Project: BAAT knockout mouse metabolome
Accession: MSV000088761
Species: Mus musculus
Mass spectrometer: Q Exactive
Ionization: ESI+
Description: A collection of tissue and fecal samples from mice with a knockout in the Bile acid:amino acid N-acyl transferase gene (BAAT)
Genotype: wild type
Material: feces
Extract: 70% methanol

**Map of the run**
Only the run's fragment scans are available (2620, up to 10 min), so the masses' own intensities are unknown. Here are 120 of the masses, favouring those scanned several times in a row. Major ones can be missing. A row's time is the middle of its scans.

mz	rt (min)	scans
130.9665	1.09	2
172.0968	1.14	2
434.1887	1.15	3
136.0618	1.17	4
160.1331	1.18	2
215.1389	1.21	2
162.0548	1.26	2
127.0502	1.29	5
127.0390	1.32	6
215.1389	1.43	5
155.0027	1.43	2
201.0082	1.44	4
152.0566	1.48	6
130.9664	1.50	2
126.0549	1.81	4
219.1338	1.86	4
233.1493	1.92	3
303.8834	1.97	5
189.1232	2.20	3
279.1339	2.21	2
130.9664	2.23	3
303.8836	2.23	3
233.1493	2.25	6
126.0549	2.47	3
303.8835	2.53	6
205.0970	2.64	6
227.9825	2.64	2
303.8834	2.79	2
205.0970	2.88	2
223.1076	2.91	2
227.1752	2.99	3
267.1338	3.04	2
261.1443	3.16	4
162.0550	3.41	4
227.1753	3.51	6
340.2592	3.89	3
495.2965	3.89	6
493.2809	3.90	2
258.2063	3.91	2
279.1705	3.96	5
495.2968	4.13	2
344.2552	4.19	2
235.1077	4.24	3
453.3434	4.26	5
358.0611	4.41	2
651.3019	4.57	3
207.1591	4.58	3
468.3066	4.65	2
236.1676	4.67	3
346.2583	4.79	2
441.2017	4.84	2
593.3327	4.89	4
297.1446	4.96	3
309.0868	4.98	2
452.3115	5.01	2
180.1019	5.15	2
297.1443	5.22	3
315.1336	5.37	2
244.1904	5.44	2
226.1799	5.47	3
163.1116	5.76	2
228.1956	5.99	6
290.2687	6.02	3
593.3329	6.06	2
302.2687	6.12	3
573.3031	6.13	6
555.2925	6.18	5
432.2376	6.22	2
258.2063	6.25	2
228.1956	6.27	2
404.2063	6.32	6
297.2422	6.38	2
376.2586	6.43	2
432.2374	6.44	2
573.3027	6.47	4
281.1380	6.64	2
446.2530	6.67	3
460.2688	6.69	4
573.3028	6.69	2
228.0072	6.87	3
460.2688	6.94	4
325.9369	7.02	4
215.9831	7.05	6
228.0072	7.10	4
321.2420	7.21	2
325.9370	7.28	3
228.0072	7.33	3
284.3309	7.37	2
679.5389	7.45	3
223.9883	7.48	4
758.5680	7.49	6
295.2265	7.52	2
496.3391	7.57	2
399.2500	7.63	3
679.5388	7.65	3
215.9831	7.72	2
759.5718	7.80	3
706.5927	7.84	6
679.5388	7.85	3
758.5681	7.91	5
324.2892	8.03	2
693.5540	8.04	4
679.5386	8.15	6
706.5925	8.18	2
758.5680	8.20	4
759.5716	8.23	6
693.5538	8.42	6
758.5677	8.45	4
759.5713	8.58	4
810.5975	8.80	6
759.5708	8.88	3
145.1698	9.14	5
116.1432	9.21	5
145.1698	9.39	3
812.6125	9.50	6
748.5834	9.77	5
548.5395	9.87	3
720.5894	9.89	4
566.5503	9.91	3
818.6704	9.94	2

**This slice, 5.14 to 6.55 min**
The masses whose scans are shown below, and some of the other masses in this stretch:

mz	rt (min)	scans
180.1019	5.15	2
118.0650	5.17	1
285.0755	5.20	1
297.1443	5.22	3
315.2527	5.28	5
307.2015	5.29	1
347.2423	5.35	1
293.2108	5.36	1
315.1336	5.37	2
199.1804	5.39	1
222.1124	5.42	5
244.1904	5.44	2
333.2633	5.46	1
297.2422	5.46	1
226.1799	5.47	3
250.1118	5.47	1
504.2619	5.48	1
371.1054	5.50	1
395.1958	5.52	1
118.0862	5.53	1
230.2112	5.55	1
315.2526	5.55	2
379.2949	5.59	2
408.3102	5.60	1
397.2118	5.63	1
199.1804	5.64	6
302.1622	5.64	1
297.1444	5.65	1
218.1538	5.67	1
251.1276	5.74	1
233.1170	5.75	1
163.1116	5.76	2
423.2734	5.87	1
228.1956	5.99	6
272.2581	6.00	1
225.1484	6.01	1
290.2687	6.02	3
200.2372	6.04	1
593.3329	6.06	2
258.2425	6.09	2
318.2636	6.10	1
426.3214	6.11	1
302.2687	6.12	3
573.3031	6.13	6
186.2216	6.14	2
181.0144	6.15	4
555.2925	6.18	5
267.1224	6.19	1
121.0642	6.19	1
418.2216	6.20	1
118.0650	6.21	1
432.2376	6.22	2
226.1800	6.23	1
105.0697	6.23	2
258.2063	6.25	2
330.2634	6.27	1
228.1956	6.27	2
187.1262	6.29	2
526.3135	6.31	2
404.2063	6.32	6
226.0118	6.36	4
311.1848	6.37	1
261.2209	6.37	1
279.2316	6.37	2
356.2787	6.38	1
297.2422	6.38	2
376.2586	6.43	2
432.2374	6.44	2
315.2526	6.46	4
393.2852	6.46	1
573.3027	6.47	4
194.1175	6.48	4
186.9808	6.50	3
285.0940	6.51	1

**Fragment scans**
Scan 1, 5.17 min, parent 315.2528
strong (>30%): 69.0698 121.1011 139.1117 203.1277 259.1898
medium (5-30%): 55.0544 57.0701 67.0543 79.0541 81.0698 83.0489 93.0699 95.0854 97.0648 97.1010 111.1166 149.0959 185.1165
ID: Neutral formula C18H34O4 ([M+H]+); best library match Dibutyl sebacate, SMILES CCCCOC(=O)CCCCCCCCC(=O)OCCCC.
Peak assignments: 259.1898: C14H27O4+ (piece *OC(=O)CCCCCCCCC(=O)OCCCC); 203.1277: C10H19O4+; 185.1165: C10H17O3+; 149.0959: C10H13O+; 139.1117: C9H15O+; 121.1011: C9H13+; 111.1166: C8H15+; 97.1010: C7H13+; 97.0648: C6H9O+; 95.0854: C7H11+; 93.0699: C7H9+; 83.0489: C5H7O+; 81.0698: C6H9+; 79.0541: C6H7+; 69.0698: C5H9+; 67.0543: C5H7+; 57.0701: C4H9+ (piece *CCCC); 55.0544: C4H7+

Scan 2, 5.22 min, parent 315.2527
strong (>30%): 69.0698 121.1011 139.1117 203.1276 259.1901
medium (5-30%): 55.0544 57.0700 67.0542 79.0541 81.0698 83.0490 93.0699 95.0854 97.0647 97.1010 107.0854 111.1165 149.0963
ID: Putatively Dibutyl sebacate (C18H34O4, [M+H]+): CCCCOC(=O)CCCCCCCCC(=O)OCCCC.
Peak assignments: 259.1901: C14H27O4+ (piece *OC(=O)CCCCCCCCC(=O)OCCCC); 203.1276: C10H19O4+; 149.0963: C10H13O+; 139.1117: C9H15O+; 121.1011: C9H13+; 111.1165: C8H15+; 107.0854: C8H11+; 97.1010: C7H13+; 97.0647: C6H9O+; 95.0854: C7H11+; 93.0699: C7H9+; 83.0490: C5H7O+; 81.0698: C6H9+; 79.0541: C6H7+; 69.0698: C5H9+; 67.0542: C5H7+; 57.0700: C4H9+ (piece *CCCC); 55.0544: C4H7+

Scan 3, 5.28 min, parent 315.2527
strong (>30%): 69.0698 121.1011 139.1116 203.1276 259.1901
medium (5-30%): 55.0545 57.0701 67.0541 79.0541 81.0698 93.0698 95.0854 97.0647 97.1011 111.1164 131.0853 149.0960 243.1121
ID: C18H34O4, seen as [M+H]+. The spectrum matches Dibutyl sebacate, CCCCOC(=O)CCCCCCCCC(=O)OCCCC (MSI level 2).
Peak assignments: 259.1901: C14H27O4+ (piece *OC(=O)CCCCCCCCC(=O)OCCCC); 203.1276: C10H19O4+; 149.0960: C10H13O+; 139.1116: C9H15O+; 131.0853: C10H11+; 121.1011: C9H13+; 111.1164: C8H15+; 97.1011: C7H13+; 97.0647: C6H9O+; 95.0854: C7H11+; 93.0698: C7H9+; 81.0698: C6H9+; 79.0541: C6H7+; 69.0698: C5H9+; 67.0541: C5H7+; 57.0701: C4H9+ (piece *CCCC); 55.0545: C4H7+

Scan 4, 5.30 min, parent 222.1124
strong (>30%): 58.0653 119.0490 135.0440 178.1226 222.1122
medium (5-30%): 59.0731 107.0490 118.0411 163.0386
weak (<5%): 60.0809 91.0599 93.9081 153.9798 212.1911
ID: Composition C12H16NO3+; not identified further.
Peak assignments: 222.1122: C12H16NO3+ (precursor); 178.1226: C11H16NO+; 163.0386: C9H7O3+; 135.0440: C8H7O2+; 119.0490: C8H7O+; 118.0411: C8H6O+•; 107.0490: C7H7O+; 58.0653: C3H8N+

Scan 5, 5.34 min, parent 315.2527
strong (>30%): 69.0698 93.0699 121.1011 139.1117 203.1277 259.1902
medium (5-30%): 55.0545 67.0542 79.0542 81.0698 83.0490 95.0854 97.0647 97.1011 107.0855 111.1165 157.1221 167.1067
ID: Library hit: Dibutyl sebacate; C18H34O4; [M+H]+; CCCCOC(=O)CCCCCCCCC(=O)OCCCC.
Peak assignments: 259.1902: C14H27O4+ (piece *OC(=O)CCCCCCCCC(=O)OCCCC); 203.1277: C10H19O4+; 167.1067: C10H15O2+; 157.1221: C9H17O2+ (piece *CCCCC(=O)OCCCC); 139.1117: C9H15O+; 121.1011: C9H13+; 111.1165: C8H15+; 107.0855: C8H11+; 97.1011: C7H13+; 97.0647: C6H9O+; 95.0854: C7H11+; 93.0699: C7H9+; 83.0490: C5H7O+; 81.0698: C6H9+; 79.0542: C6H7+; 69.0698: C5H9+; 67.0542: C5H7+; 55.0545: C4H7+

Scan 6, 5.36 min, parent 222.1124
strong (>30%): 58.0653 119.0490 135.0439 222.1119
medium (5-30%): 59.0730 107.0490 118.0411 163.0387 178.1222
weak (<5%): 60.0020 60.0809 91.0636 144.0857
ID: Composition C12H16NO3+; not identified further.
Peak assignments: 222.1119: C12H16NO3+ (precursor); 178.1222: C11H16NO+; 163.0387: C9H7O3+; 135.0439: C8H7O2+; 119.0490: C8H7O+; 118.0411: C8H6O+•; 107.0490: C7H7O+; 60.0809: C3H10N+; 58.0653: C3H8N+

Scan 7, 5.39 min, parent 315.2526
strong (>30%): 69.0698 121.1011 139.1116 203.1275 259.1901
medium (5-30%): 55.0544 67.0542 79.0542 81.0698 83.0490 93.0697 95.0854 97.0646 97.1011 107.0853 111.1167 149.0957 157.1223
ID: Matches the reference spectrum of Dibutyl sebacate. Formula C18H34O4, ion [M+H]+, structure CCCCOC(=O)CCCCCCCCC(=O)OCCCC.
Peak assignments: 259.1901: C14H27O4+ (piece *OC(=O)CCCCCCCCC(=O)OCCCC); 203.1275: C10H19O4+; 157.1223: C9H17O2+ (piece *CCCCC(=O)OCCCC); 149.0957: C10H13O+; 139.1116: C9H15O+; 121.1011: C9H13+; 111.1167: C8H15+; 107.0853: C8H11+; 97.1011: C7H13+; 97.0646: C6H9O+; 95.0854: C7H11+; 93.0697: C7H9+; 83.0490: C5H7O+; 81.0698: C6H9+; 79.0542: C6H7+; 69.0698: C5H9+; 67.0542: C5H7+; 55.0544: C4H7+

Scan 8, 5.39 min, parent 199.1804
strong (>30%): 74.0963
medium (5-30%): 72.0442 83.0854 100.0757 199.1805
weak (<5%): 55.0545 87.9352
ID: Likely formula C11H22N2O ([M+H]+, ion C11H23N2O+).
Peak assignments: 199.1805: C11H23N2O+ (precursor); 100.0757: C5H10NO+; 83.0854: C6H11+; 74.0963: C4H12N+; 72.0442: C3H6NO+; 55.0545: C4H7+
Chance of each structure for C11H22N2O [M+H]+: 3-cyclohexyl-1,1-diethylurea, CCN(CC)C(=O)NC1CCCCC1, p=0.20; not listed, p=0.80

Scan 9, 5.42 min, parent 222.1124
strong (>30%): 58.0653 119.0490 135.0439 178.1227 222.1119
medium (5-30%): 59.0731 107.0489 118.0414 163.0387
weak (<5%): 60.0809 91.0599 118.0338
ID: Composition C12H16NO3+; not identified further.
Peak assignments: 222.1119: C12H16NO3+ (precursor); 178.1227: C11H16NO+; 163.0387: C9H7O3+; 135.0439: C8H7O2+; 119.0490: C8H7O+; 118.0414: C8H6O+•; 107.0489: C7H7O+; 60.0809: C3H10N+; 58.0653: C3H8N+

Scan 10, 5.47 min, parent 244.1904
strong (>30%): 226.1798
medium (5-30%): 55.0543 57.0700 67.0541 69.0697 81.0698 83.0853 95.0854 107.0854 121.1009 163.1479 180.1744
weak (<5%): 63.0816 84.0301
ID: Likely formula C13H25NO3 ([M+H]+, ion C13H26NO3+).
Peak assignments: 226.1798: C13H24NO2+; 180.1744: C12H22N+; 163.1479: C12H19+; 121.1009: C9H13+; 107.0854: C8H11+; 95.0854: C7H11+; 83.0853: C6H11+; 81.0698: C6H9+; 69.0697: C5H9+; 67.0541: C5H7+; 57.0700: C4H9+; 55.0543: C4H7+
Chance of each structure for C13H25NO3 [M+H]+: 13-amino-13-oxotridecanoic acid, NC(=O)CCCCCCCCCCCC(=O)O (in silico), p=0.21; not listed, p=0.79

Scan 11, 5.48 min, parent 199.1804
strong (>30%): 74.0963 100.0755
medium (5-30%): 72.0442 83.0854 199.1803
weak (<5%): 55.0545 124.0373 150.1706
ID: Likely formula C11H22N2O ([M+H]+, ion C11H23N2O+).
Peak assignments: 199.1803: C11H23N2O+ (precursor); 100.0755: C5H10NO+; 83.0854: C6H11+; 74.0963: C4H12N+; 72.0442: C3H6NO+; 55.0545: C4H7+
Chance of each structure for C11H22N2O [M+H]+: 3-cyclohexyl-1,1-diethylurea, CCN(CC)C(=O)NC1CCCCC1, p=0.20; not listed, p=0.80

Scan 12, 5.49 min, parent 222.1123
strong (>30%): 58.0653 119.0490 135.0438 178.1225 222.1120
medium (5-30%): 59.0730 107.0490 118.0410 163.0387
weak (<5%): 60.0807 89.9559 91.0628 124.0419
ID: Composition C12H16NO3+; not identified further.
Peak assignments: 222.1120: C12H16NO3+ (precursor); 178.1225: C11H16NO+; 163.0387: C9H7O3+; 135.0438: C8H7O2+; 119.0490: C8H7O+; 118.0410: C8H6O+•; 107.0490: C7H7O+; 60.0807: C3H10N+; 58.0653: C3H8N+

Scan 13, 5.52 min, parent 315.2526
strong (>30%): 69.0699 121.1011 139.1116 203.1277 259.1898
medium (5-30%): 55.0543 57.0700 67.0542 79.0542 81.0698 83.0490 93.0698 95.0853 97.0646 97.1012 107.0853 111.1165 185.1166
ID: C18H34O4, seen as [M+H]+. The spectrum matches Dibutyl sebacate, CCCCOC(=O)CCCCCCCCC(=O)OCCCC (MSI level 2).
Peak assignments: 259.1898: C14H27O4+ (piece *OC(=O)CCCCCCCCC(=O)OCCCC); 203.1277: C10H19O4+; 185.1166: C10H17O3+; 139.1116: C9H15O+; 121.1011: C9H13+; 111.1165: C8H15+; 107.0853: C8H11+; 97.1012: C7H13+; 97.0646: C6H9O+; 95.0853: C7H11+; 93.0698: C7H9+; 83.0490: C5H7O+; 81.0698: C6H9+; 79.0542: C6H7+; 69.0699: C5H9+; 67.0542: C5H7+; 57.0700: C4H9+ (piece *CCCC); 55.0543: C4H7+

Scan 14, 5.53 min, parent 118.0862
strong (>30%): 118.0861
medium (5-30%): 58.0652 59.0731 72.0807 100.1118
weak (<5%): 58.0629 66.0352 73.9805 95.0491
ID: Composition C5H12NO2+; not identified further.
Peak assignments: 118.0861: C5H12NO2+ (precursor); 72.0807: C4H10N+; 58.0652: C3H8N+

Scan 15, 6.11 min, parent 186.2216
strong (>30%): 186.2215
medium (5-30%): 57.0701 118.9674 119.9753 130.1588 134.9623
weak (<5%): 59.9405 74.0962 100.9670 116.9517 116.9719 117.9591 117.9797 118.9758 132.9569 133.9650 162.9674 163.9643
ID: Composition C12H28N+; not identified further.

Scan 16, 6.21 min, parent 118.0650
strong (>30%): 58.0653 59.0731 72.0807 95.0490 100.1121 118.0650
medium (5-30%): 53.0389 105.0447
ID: Composition C8H8N+; not identified further.

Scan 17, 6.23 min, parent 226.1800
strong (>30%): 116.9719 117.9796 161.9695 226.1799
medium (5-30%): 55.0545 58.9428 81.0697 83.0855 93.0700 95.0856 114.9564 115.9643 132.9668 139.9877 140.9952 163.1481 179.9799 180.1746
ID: Best ion formula, uncertain: C13H24NO2+. A better scan would help confirm this. Some main peaks are unassigned, so the spectrum may be mixed.

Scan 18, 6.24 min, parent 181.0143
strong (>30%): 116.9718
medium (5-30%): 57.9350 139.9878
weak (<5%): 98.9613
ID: Reads as inorganic or metal-containing ion.

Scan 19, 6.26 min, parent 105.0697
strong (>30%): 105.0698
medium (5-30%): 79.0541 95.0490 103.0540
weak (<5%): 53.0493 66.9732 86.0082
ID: Composition C8H9+; not identified further.

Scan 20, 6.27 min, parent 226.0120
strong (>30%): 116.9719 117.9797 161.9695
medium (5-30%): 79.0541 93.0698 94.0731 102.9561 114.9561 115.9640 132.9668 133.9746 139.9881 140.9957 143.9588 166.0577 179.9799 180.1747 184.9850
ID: Reads as inorganic or metal-containing ion.

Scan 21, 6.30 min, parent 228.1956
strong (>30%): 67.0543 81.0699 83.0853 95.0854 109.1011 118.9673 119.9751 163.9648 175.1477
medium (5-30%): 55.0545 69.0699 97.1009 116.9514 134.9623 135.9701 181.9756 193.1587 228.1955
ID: Composition C13H26NO2+; not identified further.
Peak assignments: 228.1955: C13H26NO2+ (precursor); 193.1587: C13H21O+; 175.1477: C13H19+; 109.1011: C8H13+; 97.1009: C7H13+; 95.0854: C7H11+; 83.0853: C6H11+; 81.0699: C6H9+; 69.0699: C5H9+; 67.0543: C5H7+; 55.0545: C4H7+

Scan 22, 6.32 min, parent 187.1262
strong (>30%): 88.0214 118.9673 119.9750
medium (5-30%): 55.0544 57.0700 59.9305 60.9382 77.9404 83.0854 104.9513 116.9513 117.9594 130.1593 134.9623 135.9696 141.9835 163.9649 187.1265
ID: Composition C9H19N2S+; not identified further. A better scan would help confirm this. Some main peaks are unassigned, so the spectrum may be mixed.

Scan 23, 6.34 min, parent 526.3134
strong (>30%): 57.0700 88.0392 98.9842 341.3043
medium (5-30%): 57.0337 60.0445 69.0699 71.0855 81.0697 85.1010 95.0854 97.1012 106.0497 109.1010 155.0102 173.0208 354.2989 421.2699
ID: Tentatively the lipid LPS 18:0 (C24H48NO9P, [M+H]+).
Peak assignments: 421.2699: C21H42O6P+; 354.2989: C21H40NO3+; 341.3043: C21H41O3+; 173.0208: C3H10O6P+; 155.0102: C3H8O5P+; 109.1010: C8H13+; 106.0497: C3H8NO3+; 98.9842: H4O4P+; 97.1012: C7H13+; 95.0854: C7H11+; 88.0392: C3H6NO2+; 85.1010: C6H13+; 81.0697: C6H9+; 71.0855: C5H11+; 69.0699: C5H9+; 60.0445: C2H6NO+; 57.0700: C4H9+; 57.0337: C3H5O+

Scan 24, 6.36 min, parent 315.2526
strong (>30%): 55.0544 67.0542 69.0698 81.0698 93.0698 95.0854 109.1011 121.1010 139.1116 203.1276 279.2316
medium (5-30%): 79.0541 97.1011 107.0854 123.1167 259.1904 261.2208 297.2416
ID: Tentatively the lipid FA 18:1;O2 (C18H34O4, [M+H]+).
Peak assignments: 297.2416: C18H33O3+; 279.2316: C18H31O2+; 261.2208: C18H29O+; 259.1904: C14H27O4+; 203.1276: C10H19O4+; 139.1116: C9H15O+; 123.1167: C9H15+; 121.1010: C9H13+; 109.1011: C8H13+; 107.0854: C8H11+; 97.1011: C7H13+; 95.0854: C7H11+; 93.0698: C7H9+; 81.0698: C6H9+; 79.0541: C6H7+; 69.0698: C5H9+; 67.0542: C5H7+; 55.0544: C4H7+

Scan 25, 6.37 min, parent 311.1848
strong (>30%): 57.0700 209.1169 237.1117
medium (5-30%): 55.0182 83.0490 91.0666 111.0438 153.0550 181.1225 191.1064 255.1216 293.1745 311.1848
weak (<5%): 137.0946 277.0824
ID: Likely formula C17H26O5 ([M+H]+, ion C17H27O5+).
Peak assignments: 311.1848: C17H27O5+ (precursor); 293.1745: C17H25O4+; 255.1216: C13H19O5+; 237.1117: C13H17O4+; 209.1169: C12H17O3+; 191.1064: C12H15O2+; 181.1225: C11H17O2+; 153.0550: C8H9O3+; 111.0438: C6H7O2+; 83.0490: C5H7O+; 57.0700: C4H9+; 55.0182: C3H3O+

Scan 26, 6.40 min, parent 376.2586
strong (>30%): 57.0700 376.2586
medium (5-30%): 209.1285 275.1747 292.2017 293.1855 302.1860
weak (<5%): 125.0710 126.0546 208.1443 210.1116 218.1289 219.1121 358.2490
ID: [M+H]+ of C21H33N3O3, probably CC(C)(C)C(=O)Nc1cc(NC(=O)C(C)(C)C)cc(NC(=O)C(C)(C)C)c1. Class: Benzene and substituted derivatives.
Peak assignments: 376.2586: C21H34N3O3+ (precursor); 302.1860: C17H24N3O2+; 293.1855: C16H25N2O3+; 292.2017: C16H26N3O2+ (piece *Nc1cc(NC(=O)C(C)(C)C)cc(NC(=O)C(C)(C)C)c1); 275.1747: C16H23N2O2+ (piece *c1cc(NC(=O)C(C)(C)C)cc(NC(=O)C(C)(C)C)c1); 219.1121: C12H15N2O2+; 218.1289: C12H16N3O+; 209.1285: C11H17N2O2+; 208.1443: C11H18N3O+; 126.0546: C6H8NO2+; 125.0710: C6H9N2O+; 57.0700: C4H9+ (piece *C(C)(C)C)
Chance of each structure for C21H33N3O3 [M+H]+: CC(C)(C)C(=O)Nc1cc(NC(=O)C(C)(C)C)cc(NC(=O)C(C)(C)C)c1, p=0.75; not listed, p=0.25

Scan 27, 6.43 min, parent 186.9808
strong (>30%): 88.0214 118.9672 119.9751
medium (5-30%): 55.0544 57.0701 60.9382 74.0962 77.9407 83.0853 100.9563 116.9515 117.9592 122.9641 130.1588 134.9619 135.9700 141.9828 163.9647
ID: Reads as inorganic or metal-containing ion.

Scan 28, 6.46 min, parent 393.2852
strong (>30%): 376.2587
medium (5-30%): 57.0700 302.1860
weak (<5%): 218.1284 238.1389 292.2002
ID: Comes out with scan 26, and the two masses fit one molecule, C21H33N3O3, as [M+H]+ there and [M+NH4]+ here. Tentatively CC(C)(C)C(=O)Nc1cc(NC(=O)C(C)(C)C)cc(NC(=O)C(C)(C)C)c1 (C21H33N3O3, [M+NH4]+).
Peak assignments: 376.2587: C21H34N3O3+; 57.0700: C4H9+
Chance of each structure for C21H33N3O3 [M+NH4]+: CC(C)(C)C(=O)Nc1cc(NC(=O)C(C)(C)C)cc(NC(=O)C(C)(C)C)c1, p=0.59; not listed, p=0.41

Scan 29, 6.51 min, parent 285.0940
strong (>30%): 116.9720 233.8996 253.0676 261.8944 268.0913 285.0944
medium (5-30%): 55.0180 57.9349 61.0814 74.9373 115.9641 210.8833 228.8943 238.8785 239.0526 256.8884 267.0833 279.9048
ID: Reads as metal adduct ion.

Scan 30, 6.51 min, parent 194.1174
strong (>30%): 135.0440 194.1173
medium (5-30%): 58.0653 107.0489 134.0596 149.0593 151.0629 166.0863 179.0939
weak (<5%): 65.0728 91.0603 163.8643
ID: Tentatively (4-carboxyphenyl)methyl-trimethylazanium, C[N+](C)(C)Cc1ccc(C(=O)O)cc1 (C11H16NO2, [M]+).
Peak assignments: 194.1173: C11H16NO2+ (precursor); 179.0939: C10H13NO2+•; 166.0863: C9H12NO2+; 151.0629: C8H9NO2+•; 149.0593: C9H9O2+; 135.0440: C8H7O2+; 134.0596: C8H8NO+; 107.0489: C7H7O+; 58.0653: C3H8N+
Chance of each structure for C11H16NO2 [M]+: (4-carboxyphenyl)methyl-trimethylazanium, C[N+](C)(C)Cc1ccc(C(=O)O)cc1, p=0.54; (3-carboxyphenyl)methyl-trimethylazanium, C[N+](C)(C)Cc1cccc(C(=O)O)c1, p=0.06; not listed, p=0.40

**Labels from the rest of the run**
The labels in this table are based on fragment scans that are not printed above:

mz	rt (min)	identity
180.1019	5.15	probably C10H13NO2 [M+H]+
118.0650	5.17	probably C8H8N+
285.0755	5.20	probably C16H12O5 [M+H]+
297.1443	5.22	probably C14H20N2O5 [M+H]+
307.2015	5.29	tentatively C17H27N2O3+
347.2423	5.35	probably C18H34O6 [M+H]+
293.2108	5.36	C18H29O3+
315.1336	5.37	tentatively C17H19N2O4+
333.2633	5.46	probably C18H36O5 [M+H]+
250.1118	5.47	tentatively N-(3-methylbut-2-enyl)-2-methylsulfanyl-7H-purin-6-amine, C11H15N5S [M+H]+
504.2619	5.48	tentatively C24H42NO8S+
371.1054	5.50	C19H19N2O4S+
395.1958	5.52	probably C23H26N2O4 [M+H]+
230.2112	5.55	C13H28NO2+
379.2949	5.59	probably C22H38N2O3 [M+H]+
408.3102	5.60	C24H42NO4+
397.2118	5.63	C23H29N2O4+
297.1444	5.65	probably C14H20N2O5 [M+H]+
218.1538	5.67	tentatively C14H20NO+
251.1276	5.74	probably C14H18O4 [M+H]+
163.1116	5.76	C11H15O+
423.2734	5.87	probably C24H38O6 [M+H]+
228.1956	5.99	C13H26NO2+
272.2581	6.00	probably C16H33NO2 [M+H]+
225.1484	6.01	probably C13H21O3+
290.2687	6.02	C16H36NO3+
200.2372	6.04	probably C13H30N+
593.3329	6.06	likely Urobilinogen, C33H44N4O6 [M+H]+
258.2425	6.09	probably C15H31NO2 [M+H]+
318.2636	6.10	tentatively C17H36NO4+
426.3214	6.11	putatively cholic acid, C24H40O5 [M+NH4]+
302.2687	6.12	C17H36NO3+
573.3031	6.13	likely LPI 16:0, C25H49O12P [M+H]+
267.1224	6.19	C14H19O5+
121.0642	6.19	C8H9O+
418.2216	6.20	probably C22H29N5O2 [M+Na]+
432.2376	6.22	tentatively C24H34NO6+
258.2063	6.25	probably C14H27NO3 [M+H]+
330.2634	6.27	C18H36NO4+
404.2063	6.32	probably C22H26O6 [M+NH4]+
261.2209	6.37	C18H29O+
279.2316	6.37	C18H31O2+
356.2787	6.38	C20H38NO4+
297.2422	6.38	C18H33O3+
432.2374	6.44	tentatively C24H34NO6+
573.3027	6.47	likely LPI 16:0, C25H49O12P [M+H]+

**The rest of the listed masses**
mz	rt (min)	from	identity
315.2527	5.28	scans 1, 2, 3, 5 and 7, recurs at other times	putatively Dibutyl sebacate, C18H34O4 [M+H]+, usually a lab contaminant (perhaps background, or a peak's tail)
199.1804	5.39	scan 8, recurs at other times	probably C11H22N2O [M+H]+ (perhaps background, or a peak's tail)
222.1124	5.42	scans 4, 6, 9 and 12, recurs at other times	C12H16NO3+ (perhaps background, or a peak's tail)
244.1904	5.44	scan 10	probably C13H25NO3 [M+H]+
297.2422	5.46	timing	probably [M+H-2H2O]+ of the molecule that gives 333.2633 (C18H36O5)
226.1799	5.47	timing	probably [M+H-H2O]+ of the molecule that gives 244.1904 (C13H25NO3)
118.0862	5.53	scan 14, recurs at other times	C5H12NO2+ (perhaps background, or a peak's tail)
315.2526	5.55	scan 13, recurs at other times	putatively Dibutyl sebacate, C18H34O4 [M+H]+, usually a lab contaminant (perhaps background, or a peak's tail)
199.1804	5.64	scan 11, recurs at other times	probably C11H22N2O [M+H]+ (perhaps background, or a peak's tail)
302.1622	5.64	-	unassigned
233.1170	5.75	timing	probably [M+H-H2O]+ of the molecule that gives 251.1276 (C14H18O4)
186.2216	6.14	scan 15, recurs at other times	probably C12H28N+ (perhaps background, or a peak's tail)
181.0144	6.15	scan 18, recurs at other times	probably an inorganic or metal-containing ion (perhaps background, or a peak's tail)
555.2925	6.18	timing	probably [M+H-H2O]+ of the molecule that gives 573.3031 (likely LPI 16:0)
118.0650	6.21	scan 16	probably C8H8N+
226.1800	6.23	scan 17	tentatively C13H24NO2+ (the spectrum may be mixed)
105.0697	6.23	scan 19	probably C8H9+
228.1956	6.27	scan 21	C13H26NO2+
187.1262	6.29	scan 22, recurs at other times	probably C9H19N2S+ (the spectrum may be mixed) (perhaps background, or a peak's tail)
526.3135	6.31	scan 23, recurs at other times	tentatively LPS 18:0, C24H48NO9P [M+H]+ (perhaps background, or a peak's tail)
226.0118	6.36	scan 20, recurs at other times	probably an inorganic or metal-containing ion (perhaps background, or a peak's tail)
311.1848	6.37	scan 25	probably C17H26O5 [M+H]+
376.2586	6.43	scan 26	likely CC(C)(C)C(=O)Nc1cc(NC(=O)C(C)(C)C)cc(NC(=O)C(C)(C)C)c1, C21H33N3O3 [M+H]+, usually a lab contaminant
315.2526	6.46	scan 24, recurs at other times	tentatively FA 18:1;O2, C18H34O4 [M+H]+ (perhaps background, or a peak's tail)
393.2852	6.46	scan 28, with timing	probably [M+NH4]+ of the molecule that gives 376.2586 (C21H33N3O3), usually a lab contaminant
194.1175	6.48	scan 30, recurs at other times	tentatively (4-carboxyphenyl)methyl-trimethylazanium, C11H16NO2 [M]+, usually a lab contaminant (perhaps background, or a peak's tail)
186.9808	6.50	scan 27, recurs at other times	probably an inorganic or metal-containing ion (perhaps background, or a peak's tail)
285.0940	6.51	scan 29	probably a metal adduct ion

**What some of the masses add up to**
- At 5.44 min, 2 masses probably come from one molecule, C13H25NO3: 244.1904 [M+H]+ and 226.1799 [M+H-H2O]+.
- At 5.46 min, 2 masses probably come from one molecule, C18H36O5: 333.2633 [M+H]+ and 297.2422 [M+H-2H2O]+.
- At 5.74 min, 2 masses probably come from one molecule, C14H18O4: 251.1276 [M+H]+ and 233.1170 [M+H-H2O]+.
- At 6.13 min, 2 masses probably come from one molecule, likely LPI 16:0 (C25H49O12P): 573.3031 [M+H]+ and 555.2925 [M+H-H2O]+.
- At 6.43 min, 2 masses probably come from one molecule, likely CC(C)(C)C(=O)Nc1cc(NC(=O)C(C)(C)C)cc(NC(=O)C(C)(C)C)c1 (C21H33N3O3), usually a lab contaminant: 376.2586 [M+H]+ and 393.2852 [M+NH4]+.